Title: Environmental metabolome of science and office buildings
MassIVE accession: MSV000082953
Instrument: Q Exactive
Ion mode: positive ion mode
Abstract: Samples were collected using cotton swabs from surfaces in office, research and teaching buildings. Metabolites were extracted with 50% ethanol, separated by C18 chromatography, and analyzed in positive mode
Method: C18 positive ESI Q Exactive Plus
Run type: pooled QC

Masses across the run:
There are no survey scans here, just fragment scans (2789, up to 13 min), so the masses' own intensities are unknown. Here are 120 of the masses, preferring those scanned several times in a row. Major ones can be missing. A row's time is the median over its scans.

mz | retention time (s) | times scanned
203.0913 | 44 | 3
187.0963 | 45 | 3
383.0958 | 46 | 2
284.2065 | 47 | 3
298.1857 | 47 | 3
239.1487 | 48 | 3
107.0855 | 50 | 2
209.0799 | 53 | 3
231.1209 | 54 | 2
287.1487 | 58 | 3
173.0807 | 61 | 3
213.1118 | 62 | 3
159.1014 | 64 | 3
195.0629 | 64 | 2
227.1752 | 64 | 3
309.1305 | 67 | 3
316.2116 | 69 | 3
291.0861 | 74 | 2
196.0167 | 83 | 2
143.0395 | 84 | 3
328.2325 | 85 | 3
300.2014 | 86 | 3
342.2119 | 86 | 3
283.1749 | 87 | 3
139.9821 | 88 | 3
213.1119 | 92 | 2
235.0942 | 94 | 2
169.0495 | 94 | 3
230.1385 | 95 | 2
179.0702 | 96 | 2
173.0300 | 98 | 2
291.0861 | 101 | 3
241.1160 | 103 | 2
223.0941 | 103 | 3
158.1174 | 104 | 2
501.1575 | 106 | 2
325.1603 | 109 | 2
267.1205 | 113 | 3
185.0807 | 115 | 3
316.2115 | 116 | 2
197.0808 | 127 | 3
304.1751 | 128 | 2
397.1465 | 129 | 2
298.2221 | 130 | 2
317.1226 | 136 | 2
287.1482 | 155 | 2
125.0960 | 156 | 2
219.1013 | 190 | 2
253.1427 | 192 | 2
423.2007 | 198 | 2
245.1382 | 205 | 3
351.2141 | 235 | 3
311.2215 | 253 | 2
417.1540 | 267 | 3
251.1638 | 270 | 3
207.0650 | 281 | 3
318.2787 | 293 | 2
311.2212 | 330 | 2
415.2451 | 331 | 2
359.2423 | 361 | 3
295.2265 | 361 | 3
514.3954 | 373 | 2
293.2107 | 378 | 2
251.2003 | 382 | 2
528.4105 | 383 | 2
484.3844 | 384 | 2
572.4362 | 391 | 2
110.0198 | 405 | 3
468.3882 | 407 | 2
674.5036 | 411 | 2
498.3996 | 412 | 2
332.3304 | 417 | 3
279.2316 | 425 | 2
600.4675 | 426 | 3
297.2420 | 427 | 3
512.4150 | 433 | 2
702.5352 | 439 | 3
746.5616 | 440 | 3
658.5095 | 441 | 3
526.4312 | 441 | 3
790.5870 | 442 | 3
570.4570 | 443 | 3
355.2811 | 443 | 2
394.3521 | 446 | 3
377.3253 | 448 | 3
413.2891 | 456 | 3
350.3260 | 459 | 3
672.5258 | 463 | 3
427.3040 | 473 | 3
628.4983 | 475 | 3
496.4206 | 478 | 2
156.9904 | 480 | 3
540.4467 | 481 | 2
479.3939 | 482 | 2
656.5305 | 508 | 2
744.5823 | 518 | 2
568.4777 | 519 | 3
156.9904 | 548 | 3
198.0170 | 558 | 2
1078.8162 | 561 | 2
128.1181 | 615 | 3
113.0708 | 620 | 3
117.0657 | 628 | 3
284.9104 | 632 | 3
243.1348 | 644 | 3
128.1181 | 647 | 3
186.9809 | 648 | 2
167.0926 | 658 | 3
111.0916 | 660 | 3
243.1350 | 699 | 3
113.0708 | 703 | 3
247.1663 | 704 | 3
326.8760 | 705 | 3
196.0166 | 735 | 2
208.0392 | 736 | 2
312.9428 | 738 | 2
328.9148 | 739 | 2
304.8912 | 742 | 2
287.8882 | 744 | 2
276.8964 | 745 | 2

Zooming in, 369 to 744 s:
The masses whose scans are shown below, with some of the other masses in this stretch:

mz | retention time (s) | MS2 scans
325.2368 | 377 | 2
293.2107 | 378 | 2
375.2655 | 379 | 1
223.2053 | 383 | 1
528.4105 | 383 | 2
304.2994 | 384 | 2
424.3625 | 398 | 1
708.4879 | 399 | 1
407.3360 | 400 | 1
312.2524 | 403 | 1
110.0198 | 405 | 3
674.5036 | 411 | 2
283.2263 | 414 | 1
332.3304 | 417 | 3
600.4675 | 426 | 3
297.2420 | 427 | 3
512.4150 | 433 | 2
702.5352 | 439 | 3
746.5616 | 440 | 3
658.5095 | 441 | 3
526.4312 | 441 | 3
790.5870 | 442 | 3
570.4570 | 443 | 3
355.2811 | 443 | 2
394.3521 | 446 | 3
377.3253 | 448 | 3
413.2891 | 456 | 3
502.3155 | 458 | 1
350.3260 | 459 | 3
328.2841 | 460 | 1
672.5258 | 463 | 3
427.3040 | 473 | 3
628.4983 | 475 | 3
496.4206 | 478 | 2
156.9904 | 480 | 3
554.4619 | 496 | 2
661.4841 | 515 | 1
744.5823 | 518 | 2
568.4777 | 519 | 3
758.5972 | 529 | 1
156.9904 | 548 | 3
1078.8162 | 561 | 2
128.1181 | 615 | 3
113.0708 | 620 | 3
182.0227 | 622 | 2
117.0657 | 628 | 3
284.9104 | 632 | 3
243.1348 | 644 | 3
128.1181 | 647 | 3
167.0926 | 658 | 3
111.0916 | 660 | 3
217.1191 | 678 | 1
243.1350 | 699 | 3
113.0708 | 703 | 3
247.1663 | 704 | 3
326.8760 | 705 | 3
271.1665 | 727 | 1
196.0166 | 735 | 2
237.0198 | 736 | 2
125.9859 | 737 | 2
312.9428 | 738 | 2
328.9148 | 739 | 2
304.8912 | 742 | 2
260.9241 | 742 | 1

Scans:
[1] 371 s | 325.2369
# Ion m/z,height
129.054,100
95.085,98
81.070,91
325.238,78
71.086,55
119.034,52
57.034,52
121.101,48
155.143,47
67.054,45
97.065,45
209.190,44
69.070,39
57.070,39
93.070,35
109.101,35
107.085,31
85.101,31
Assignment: The ion is C19H33O4+.
Fragment ions:
- 325.238 = C19H33O4+ (precursor)
- 209.190 = C14H25O+
- 155.143 = C10H19O+
- 129.054 = C6H9O3+
- 121.101 = C9H13+
- 119.034 = C4H7O4+
- 109.101 = C8H13+
- 107.085 = C8H11+
- 97.065 = C6H9O+
- 95.085 = C7H11+
- 93.070 = C7H9+
- 85.101 = C6H13+
- 81.070 = C6H9+
- 71.086 = C5H11+
- 69.070 = C5H9+
- 67.054 = C5H7+
- 57.070 = C4H9+
- 57.034 = C3H5O+

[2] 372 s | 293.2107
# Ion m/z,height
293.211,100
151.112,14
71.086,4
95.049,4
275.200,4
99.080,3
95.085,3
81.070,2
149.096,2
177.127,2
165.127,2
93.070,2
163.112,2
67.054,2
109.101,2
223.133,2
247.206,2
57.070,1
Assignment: The ion is C18H29O3+.
Fragment ions:
- 293.211 = C18H29O3+ (precursor)
- 275.200 = C18H27O2+ (H2O lost)
- 247.206 = C17H27O+ (CH2O2 lost)
- 223.133 = C13H19O3+ (C5H10 lost)
- 177.127 = C12H17O+
- 165.127 = C11H17O+
- 163.112 = C11H15O+
- 151.112 = C10H15O+
- 149.096 = C10H13O+
- 109.101 = C8H13+
- 99.080 = C6H11O+
- 95.085 = C7H11+
- 95.049 = C6H7O+
- 93.070 = C7H9+
- 81.070 = C6H9+
- 71.086 = C5H11+
- 67.054 = C5H7+
- 57.070 = C4H9+

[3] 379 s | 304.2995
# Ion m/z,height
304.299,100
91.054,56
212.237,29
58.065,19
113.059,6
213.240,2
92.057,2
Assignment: The ion is C21H38N+. Class: Benzene and substituted derivatives.
Fragment ions:
- 304.299 = C21H38N+ (precursor)
- 212.237 = C14H30N+ (C7H8 lost)
- 91.054 = C7H7+
- 58.065 = C3H8N+

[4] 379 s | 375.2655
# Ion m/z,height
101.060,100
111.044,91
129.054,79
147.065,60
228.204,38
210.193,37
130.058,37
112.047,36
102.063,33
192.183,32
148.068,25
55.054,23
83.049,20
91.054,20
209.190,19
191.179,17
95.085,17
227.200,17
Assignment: Low-mass fragments fit 147.065 C6H11O4+, 129.054 C6H9O3+, 111.044 C6H7O2+, 101.060 C5H9O2+, 95.085 C7H11+, 91.054 C7H7+, 83.049 C5H7O+, 55.054 C4H7+. Candidate ion formulas, none certain: C20H40O4P+ 0.17.

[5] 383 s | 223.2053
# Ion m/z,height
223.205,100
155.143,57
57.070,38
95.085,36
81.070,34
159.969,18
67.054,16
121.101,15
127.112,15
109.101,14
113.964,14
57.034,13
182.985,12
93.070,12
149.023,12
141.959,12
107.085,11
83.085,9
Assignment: The ion is C15H27O+.
Fragment ions:
- 223.205 = C15H27O+ (precursor)
- 155.143 = C10H19O+ (C5H8 lost)
- 127.112 = C8H15O+ (C7H12 lost)
- 121.101 = C9H13+
- 109.101 = C8H13+
- 107.085 = C8H11+
- 95.085 = C7H11+
- 93.070 = C7H9+
- 83.085 = C6H11+
- 81.070 = C6H9+
- 67.054 = C5H7+
- 57.070 = C4H9+
- 57.034 = C3H5O+

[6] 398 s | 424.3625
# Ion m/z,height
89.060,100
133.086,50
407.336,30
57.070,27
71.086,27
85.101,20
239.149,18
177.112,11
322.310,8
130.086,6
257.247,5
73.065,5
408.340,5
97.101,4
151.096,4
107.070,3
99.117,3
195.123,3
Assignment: [M+NH4]+ of C22H46O6; a weak lead is Laureth-5, CCCCCCCCCCCCOCCOCCOCCOCCOCCO or something close to it.
Fragment ions:
- 407.336 = C22H47O6+ (NH3 lost)
- 322.310 = C21H40NO+
- 239.149 = C10H23O6+
- 85.101 = C6H13+
- 73.065 = C4H9O+
- 71.086 = C5H11+
- 57.070 = C4H9+

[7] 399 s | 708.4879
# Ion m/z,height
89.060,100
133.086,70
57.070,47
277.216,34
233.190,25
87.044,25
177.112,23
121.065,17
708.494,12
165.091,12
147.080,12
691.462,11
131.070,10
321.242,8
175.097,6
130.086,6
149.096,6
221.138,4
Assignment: The ion is C36H70NO12+.
Fragment ions:
- 708.494 = C36H70NO12+ (precursor)
- 691.462 = C36H67O12+ (NH3 lost)
- 321.242 = C20H33O3+
- 277.216 = C18H29O2+
- 233.190 = C16H25O+
- 221.138 = C10H21O5+
- 177.112 = C8H17O4+
- 175.097 = C8H15O4+
- 165.091 = C10H13O2+
- 149.096 = C10H13O+
- 147.080 = C10H11O+
- 133.086 = C6H13O3+
- 131.070 = C6H11O3+
- 121.065 = C8H9O+
- 89.060 = C4H9O2+
- 87.044 = C4H7O2+
- 57.070 = C4H9+

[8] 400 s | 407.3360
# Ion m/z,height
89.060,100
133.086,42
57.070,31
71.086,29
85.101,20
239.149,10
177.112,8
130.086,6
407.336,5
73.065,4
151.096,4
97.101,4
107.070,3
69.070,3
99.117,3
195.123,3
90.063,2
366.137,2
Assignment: Appears at about the same time as scan 6, and together they fit one molecule, C22H46O6, as [M+NH4]+ there and [M+H]+ here. So this ion is probably C22H47O6+.
Fragment ions:
- 407.336 = C22H47O6+ (precursor)
- 239.149 = C10H23O6+
- 85.101 = C6H13+
- 73.065 = C4H9O+
- 71.086 = C5H11+
- 57.070 = C4H9+

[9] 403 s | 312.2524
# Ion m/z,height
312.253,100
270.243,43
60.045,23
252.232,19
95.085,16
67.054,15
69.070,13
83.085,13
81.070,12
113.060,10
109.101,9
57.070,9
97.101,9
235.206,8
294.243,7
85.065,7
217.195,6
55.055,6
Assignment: The ion is C18H34NO3+.
Fragment ions:
- 312.253 = C18H34NO3+ (precursor)
- 294.243 = C18H32NO2+ (H2O lost)
- 270.243 = C16H32NO2+ (C2H2O lost)
- 252.232 = C16H30NO+ (C2H4O2 lost)
- 235.206 = C16H27O+ (C2H7NO2 lost)
- 217.195 = C16H25+
- 113.060 = C6H9O2+
- 109.101 = C8H13+
- 97.101 = C7H13+
- 95.085 = C7H11+
- 85.065 = C5H9O+
- 83.085 = C6H11+
- 81.070 = C6H9+
- 69.070 = C5H9+
- 67.054 = C5H7+
- 60.045 = C2H6NO+
- 57.070 = C4H9+
- 55.055 = C4H7+

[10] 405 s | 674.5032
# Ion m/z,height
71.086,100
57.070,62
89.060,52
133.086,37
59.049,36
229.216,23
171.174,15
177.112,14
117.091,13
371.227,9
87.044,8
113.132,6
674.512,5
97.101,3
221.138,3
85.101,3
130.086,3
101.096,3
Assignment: Ion C33H72NO12+, likely [M+NH4]+ of C33H68O12; structure open.
Fragment ions:
- 674.512 = C33H72NO12+ (precursor)
- 371.227 = C16H35O9+
- 229.216 = C14H29O2+
- 177.112 = C8H17O4+
- 171.174 = C11H23O+
- 133.086 = C6H13O3+
- 117.091 = C6H13O2+
- 113.132 = C8H17+
- 89.060 = C4H9O2+
- 87.044 = C4H7O2+
- 71.086 = C5H11+
- 59.049 = C3H7O+
- 57.070 = C4H9+
Candidates for C33H68O12 [M+NH4]+, with the chance of each:
- 0.21 CCCCCCCCOCC(C)OCC(C)OCC(C)OCCOCCOCCOCCOCCOCCOCCOCCO (in silico)
- 0.04 CCCCCCCCCCCOCCOCCOCCOCCOCCOCCOCCOCCOCCOCCOCCO
- 0.75 other

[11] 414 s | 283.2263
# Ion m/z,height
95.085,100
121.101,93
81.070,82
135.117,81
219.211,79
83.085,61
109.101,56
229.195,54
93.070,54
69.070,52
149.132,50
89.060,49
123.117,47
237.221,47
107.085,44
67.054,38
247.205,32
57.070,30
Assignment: The ion is C17H31O3+.
Fragment ions:
- 247.205 = C17H27O+ (2 H2O lost)
- 237.221 = C16H29O+ (CH2O2 lost)
- 229.195 = C17H25+ (3 H2O lost)
- 219.211 = C16H27+ (CH2O2 + H2O lost)
- 149.132 = C11H17+
- 135.117 = C10H15+
- 123.117 = C9H15+
- 121.101 = C9H13+
- 109.101 = C8H13+
- 107.085 = C8H11+
- 95.085 = C7H11+
- 93.070 = C7H9+
- 83.085 = C6H11+
- 81.070 = C6H9+
- 69.070 = C5H9+
- 67.054 = C5H7+
- 57.070 = C4H9+

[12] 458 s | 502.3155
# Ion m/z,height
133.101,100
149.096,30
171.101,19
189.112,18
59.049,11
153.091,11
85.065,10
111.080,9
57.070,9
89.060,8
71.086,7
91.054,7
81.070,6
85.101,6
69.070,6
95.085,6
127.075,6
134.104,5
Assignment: The ion is C29H44NO6+.
Fragment ions:
- 189.112 = C9H17O4+
- 171.101 = C9H15O3+
- 153.091 = C9H13O2+
- 149.096 = C10H13O+
- 133.101 = C10H13+
- 127.075 = C7H11O2+
- 111.080 = C7H11O+
- 95.085 = C7H11+
- 91.054 = C7H7+
- 85.101 = C6H13+
- 85.065 = C5H9O+
- 81.070 = C6H9+
- 71.086 = C5H11+
- 69.070 = C5H9+
- 59.049 = C3H7O+
- 57.070 = C4H9+

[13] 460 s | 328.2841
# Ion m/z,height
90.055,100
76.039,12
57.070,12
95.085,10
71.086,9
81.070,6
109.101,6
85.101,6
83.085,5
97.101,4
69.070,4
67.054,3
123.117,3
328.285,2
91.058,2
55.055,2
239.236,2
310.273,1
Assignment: C19H37NO3, seen as [M+H]+. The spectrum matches Ala-C16:0, C(CCCCCCCC)CCCCCCC(=O)NC(C)C(=O)O (MSI level 2). Chain isomers are possible.
Fragment ions:
- 328.285 = C19H38NO3+ (precursor)
- 123.117 = C9H15+
- 109.101 = C8H13+
- 97.101 = C7H13+
- 95.085 = C7H11+
- 90.055 = C3H8NO2+
- 85.101 = C6H13+
- 83.085 = C6H11+
- 81.070 = C6H9+
- 71.086 = C5H11+
- 69.070 = C5H9+
- 67.054 = C5H7+
- 57.070 = C4H9+
- 55.055 = C4H7+

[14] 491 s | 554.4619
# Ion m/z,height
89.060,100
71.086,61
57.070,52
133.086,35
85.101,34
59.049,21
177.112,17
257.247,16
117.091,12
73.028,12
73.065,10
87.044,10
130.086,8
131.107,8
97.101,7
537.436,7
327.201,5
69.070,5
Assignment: [M+NH4]+ of C29H60O8; a weak lead is CCCCCCCCCCCCCCCOCCOCCOCCOCCOCCOCCOCCO or something close to it.
Fragment ions:
- 537.436 = C29H61O8+ (NH3 lost)
- 327.201 = C14H31O8+
- 257.247 = C16H33O2+
- 131.107 = C7H15O2+
- 117.091 = C6H13O2+
- 97.101 = C7H13+
- 87.044 = C4H7O2+
- 85.101 = C6H13+
- 73.065 = C4H9O+
- 73.028 = C3H5O2+
- 71.086 = C5H11+
- 69.070 = C5H9+
- 59.049 = C3H7O+
- 57.070 = C4H9+

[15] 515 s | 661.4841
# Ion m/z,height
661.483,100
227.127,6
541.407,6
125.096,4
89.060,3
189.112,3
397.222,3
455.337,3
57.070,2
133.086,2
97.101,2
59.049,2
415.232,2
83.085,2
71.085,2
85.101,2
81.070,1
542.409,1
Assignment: Ion C34H70NaO10+, likely [M+Na]+ of C34H70O10; structure open. This ion alone may not settle the call.
Fragment ions:
- 661.483 = C34H70NaO10+ (precursor)
- 541.407 = C29H58NaO7+
- 227.127 = C12H19O4+
- 189.112 = C9H17O4+
- 125.096 = C8H13O+
- 97.101 = C7H13+
- 85.101 = C6H13+
- 83.085 = C6H11+
- 81.070 = C6H9+
- 71.085 = C5H11+
- 59.049 = C3H7O+
- 57.070 = C4H9+

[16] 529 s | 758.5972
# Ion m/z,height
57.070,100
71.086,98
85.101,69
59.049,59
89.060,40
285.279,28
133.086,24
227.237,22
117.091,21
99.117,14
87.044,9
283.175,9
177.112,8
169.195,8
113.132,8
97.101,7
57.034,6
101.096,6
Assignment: Ion C39H84NO12+, likely [M+NH4]+ of C39H80O12; structure open.
Fragment ions:
- 285.279 = C18H37O2+
- 283.175 = C12H27O7+
- 227.237 = C15H31O+
- 177.112 = C8H17O4+
- 169.195 = C12H25+
- 133.086 = C6H13O3+
- 117.091 = C6H13O2+
- 113.132 = C8H17+
- 101.096 = C6H13O+
- 99.117 = C7H15+
- 97.101 = C7H13+
- 89.060 = C4H9O2+
- 87.044 = C4H7O2+
- 85.101 = C6H13+
- 71.086 = C5H11+
- 59.049 = C3H7O+
- 57.070 = C4H9+
- 57.034 = C3H5O+
Candidates for C39H80O12 [M+NH4]+, with the chance of each:
- 0.49 CCCCCCCCCCCCOCC(C)OCC(C)OCC(C)OCC(C)OCC(C)OCCOCCOCCOCCOCCOCCO
- 0.51 other

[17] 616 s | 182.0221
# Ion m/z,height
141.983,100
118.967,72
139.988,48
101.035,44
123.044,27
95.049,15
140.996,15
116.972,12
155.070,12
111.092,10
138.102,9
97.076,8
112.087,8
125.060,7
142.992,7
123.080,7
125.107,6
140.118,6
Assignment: Low-mass fragments fit 101.035 C3H5N2O2+.

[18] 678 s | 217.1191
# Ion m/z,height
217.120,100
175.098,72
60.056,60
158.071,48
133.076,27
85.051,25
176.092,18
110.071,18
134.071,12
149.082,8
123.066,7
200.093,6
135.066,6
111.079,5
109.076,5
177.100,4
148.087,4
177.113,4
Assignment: Ion C10H13N6+, likely [M+H]+ of C10H12N6; structure open.
Fragment ions:
- 217.120 = C10H13N6+ (precursor)
- 200.093 = C10H10N5+ (NH3 lost)
- 175.098 = C9H11N4+ (CH2N2 lost)
- 158.071 = C9H8N3+ (CH5N3 lost)
- 149.082 = C7H9N4+ (C3H4N2 lost)
- 148.087 = C8H10N3+ (C2H3N3 lost)
- 135.066 = C6H7N4+ (C4H6N2 lost)
- 134.071 = C7H8N3+ (C3H5N3 lost)
- 133.076 = C8H9N2+ (C2H4N4 lost)
- 123.066 = C5H7N4+ (C5H6N2 lost)
- 110.071 = C5H8N3+
- 109.076 = C6H9N2+
Candidates for C10H12N6 [M+H]+, with the chance of each:
- 0.10 2-N-(4-methylphenyl)-1,3,5-triazine-2,4,6-triamine, Cc1ccc(Nc2nc(N)nc(N)n2)cc1
- 0.04 2-N-(3-methylphenyl)-1,3,5-triazine-2,4,6-triamine, Cc1cccc(Nc2nc(N)nc(N)n2)c1
- 0.86 other

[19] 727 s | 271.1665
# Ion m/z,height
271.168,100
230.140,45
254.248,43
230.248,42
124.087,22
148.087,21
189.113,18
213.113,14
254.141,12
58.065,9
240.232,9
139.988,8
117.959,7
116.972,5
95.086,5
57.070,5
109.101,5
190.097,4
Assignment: The ion is C14H19N6+. This ion alone may not settle the call.
Fragment ions:
- 271.168 = C14H19N6+ (precursor)
- 230.140 = C12H16N5+ (C2H3N lost)
- 213.113 = C12H13N4+ (C2H6N2 lost)
- 189.113 = C10H13N4+ (C4H6N2 lost)
- 148.087 = C8H10N3+
- 124.087 = C6H10N3+
- 109.101 = C8H13+
- 95.086 = C7H11+
- 58.065 = C3H8N+
- 57.070 = C4H9+

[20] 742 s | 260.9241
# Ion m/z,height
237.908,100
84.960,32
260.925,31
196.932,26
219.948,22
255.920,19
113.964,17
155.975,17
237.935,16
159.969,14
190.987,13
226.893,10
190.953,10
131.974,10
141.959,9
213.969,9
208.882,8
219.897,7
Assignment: Likely inorganic or metal-containing ion.

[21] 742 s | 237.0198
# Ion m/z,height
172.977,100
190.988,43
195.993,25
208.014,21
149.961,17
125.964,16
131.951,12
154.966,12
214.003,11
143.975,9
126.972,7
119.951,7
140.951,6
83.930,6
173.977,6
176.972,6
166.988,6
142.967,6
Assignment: Likely inorganic or metal-containing ion. This scan alone may not settle the call.

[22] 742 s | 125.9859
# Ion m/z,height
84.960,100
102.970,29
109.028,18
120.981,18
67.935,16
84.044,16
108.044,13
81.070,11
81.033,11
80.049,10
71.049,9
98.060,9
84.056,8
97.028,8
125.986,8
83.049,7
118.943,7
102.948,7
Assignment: Probably not a sample metabolite as such: calcium adduct ion, CaC3H4NO2+.

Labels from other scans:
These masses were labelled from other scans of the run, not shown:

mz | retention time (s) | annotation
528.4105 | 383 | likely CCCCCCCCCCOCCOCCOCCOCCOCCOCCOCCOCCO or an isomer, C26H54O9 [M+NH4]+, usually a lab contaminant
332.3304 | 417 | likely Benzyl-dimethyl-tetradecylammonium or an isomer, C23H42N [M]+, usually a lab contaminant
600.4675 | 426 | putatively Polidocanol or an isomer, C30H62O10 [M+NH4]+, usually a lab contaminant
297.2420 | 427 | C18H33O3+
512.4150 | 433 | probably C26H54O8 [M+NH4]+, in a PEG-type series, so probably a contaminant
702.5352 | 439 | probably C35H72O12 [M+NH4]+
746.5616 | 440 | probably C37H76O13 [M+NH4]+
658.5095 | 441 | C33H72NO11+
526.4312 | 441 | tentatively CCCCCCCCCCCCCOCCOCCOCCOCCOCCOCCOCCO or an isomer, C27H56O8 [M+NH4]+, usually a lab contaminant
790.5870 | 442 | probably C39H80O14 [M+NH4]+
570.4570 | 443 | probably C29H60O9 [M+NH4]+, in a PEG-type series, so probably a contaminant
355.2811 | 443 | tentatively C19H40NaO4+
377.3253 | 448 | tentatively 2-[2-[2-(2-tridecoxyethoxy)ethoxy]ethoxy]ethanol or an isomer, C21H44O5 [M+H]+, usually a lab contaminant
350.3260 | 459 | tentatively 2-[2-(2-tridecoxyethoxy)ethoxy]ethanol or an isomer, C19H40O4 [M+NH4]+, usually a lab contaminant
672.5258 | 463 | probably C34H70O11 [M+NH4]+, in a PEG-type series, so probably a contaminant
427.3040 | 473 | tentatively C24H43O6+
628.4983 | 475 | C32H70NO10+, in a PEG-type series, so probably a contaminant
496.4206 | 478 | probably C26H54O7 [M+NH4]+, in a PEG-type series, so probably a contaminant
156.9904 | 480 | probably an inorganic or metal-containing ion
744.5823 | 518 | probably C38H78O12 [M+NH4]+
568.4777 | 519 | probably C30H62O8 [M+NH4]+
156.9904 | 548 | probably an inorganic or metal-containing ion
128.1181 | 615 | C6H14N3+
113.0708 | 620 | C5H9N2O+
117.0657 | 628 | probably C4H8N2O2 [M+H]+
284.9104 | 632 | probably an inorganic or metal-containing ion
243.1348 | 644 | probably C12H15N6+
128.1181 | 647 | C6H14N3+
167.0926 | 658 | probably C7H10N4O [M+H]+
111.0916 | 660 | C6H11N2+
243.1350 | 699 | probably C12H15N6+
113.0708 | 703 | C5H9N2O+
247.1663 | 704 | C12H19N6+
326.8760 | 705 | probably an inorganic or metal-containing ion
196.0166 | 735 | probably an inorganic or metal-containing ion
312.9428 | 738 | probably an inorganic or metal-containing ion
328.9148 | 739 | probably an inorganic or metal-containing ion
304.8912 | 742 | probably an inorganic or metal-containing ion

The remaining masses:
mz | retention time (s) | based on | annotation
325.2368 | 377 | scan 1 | C19H33O4+
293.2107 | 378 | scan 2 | C18H29O3+
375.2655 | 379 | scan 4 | unassigned
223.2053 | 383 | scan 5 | C15H27O+
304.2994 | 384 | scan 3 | C21H38N+
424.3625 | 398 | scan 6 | tentatively Laureth-5 or an isomer, C22H46O6 [M+NH4]+, usually a lab contaminant
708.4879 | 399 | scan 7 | C36H70NO12+
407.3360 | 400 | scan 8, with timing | probably [M+H]+ of the molecule that gives 424.3625 (tentatively Laureth-5 or an isomer), usually a lab contaminant
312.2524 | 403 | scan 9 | C18H34NO3+
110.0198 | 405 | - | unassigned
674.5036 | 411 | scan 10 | probably C33H68O12 [M+NH4]+, in a PEG-type series, so probably a contaminant
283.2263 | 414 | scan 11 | C17H31O3+
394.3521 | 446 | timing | probably [M+NH4]+ of the molecule that gives 377.3253 (C21H44O5), usually a lab contaminant
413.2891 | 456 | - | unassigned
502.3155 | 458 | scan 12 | C29H44NO6+
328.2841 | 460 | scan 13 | putatively Ala-C16:0 or an isomer, C19H37NO3 [M+H]+
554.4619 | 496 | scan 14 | tentatively CCCCCCCCCCCCCCCOCCOCCOCCOCCOCCOCCOCCO or an isomer, C29H60O8 [M+NH4]+, usually a lab contaminant
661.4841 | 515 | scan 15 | probably C34H70O10 [M+Na]+
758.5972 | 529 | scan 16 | probably C39H80O12 [M+NH4]+
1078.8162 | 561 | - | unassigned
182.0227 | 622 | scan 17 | unassigned
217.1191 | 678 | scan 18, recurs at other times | probably C10H12N6 [M+H]+ (perhaps background, or a peak's tail)
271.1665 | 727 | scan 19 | probably C14H19N6+
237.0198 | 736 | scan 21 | probably an inorganic or metal-containing ion
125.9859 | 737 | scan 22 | probably a calcium adduct ion
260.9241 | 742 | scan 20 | probably an inorganic or metal-containing ion

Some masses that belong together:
- At 398 s, 2 masses probably come from one molecule, tentatively Laureth-5 or an isomer (C22H46O6), usually a lab contaminant: 424.3625 [M+NH4]+ and 407.3360 [M+H]+.
- At 448 s, 2 masses probably come from one molecule, tentatively 2-[2-[2-(2-tridecoxyethoxy)ethoxy]ethoxy]ethanol or an isomer (C21H44O5), usually a lab contaminant: 377.3253 [M+H]+ and 394.3521 [M+NH4]+.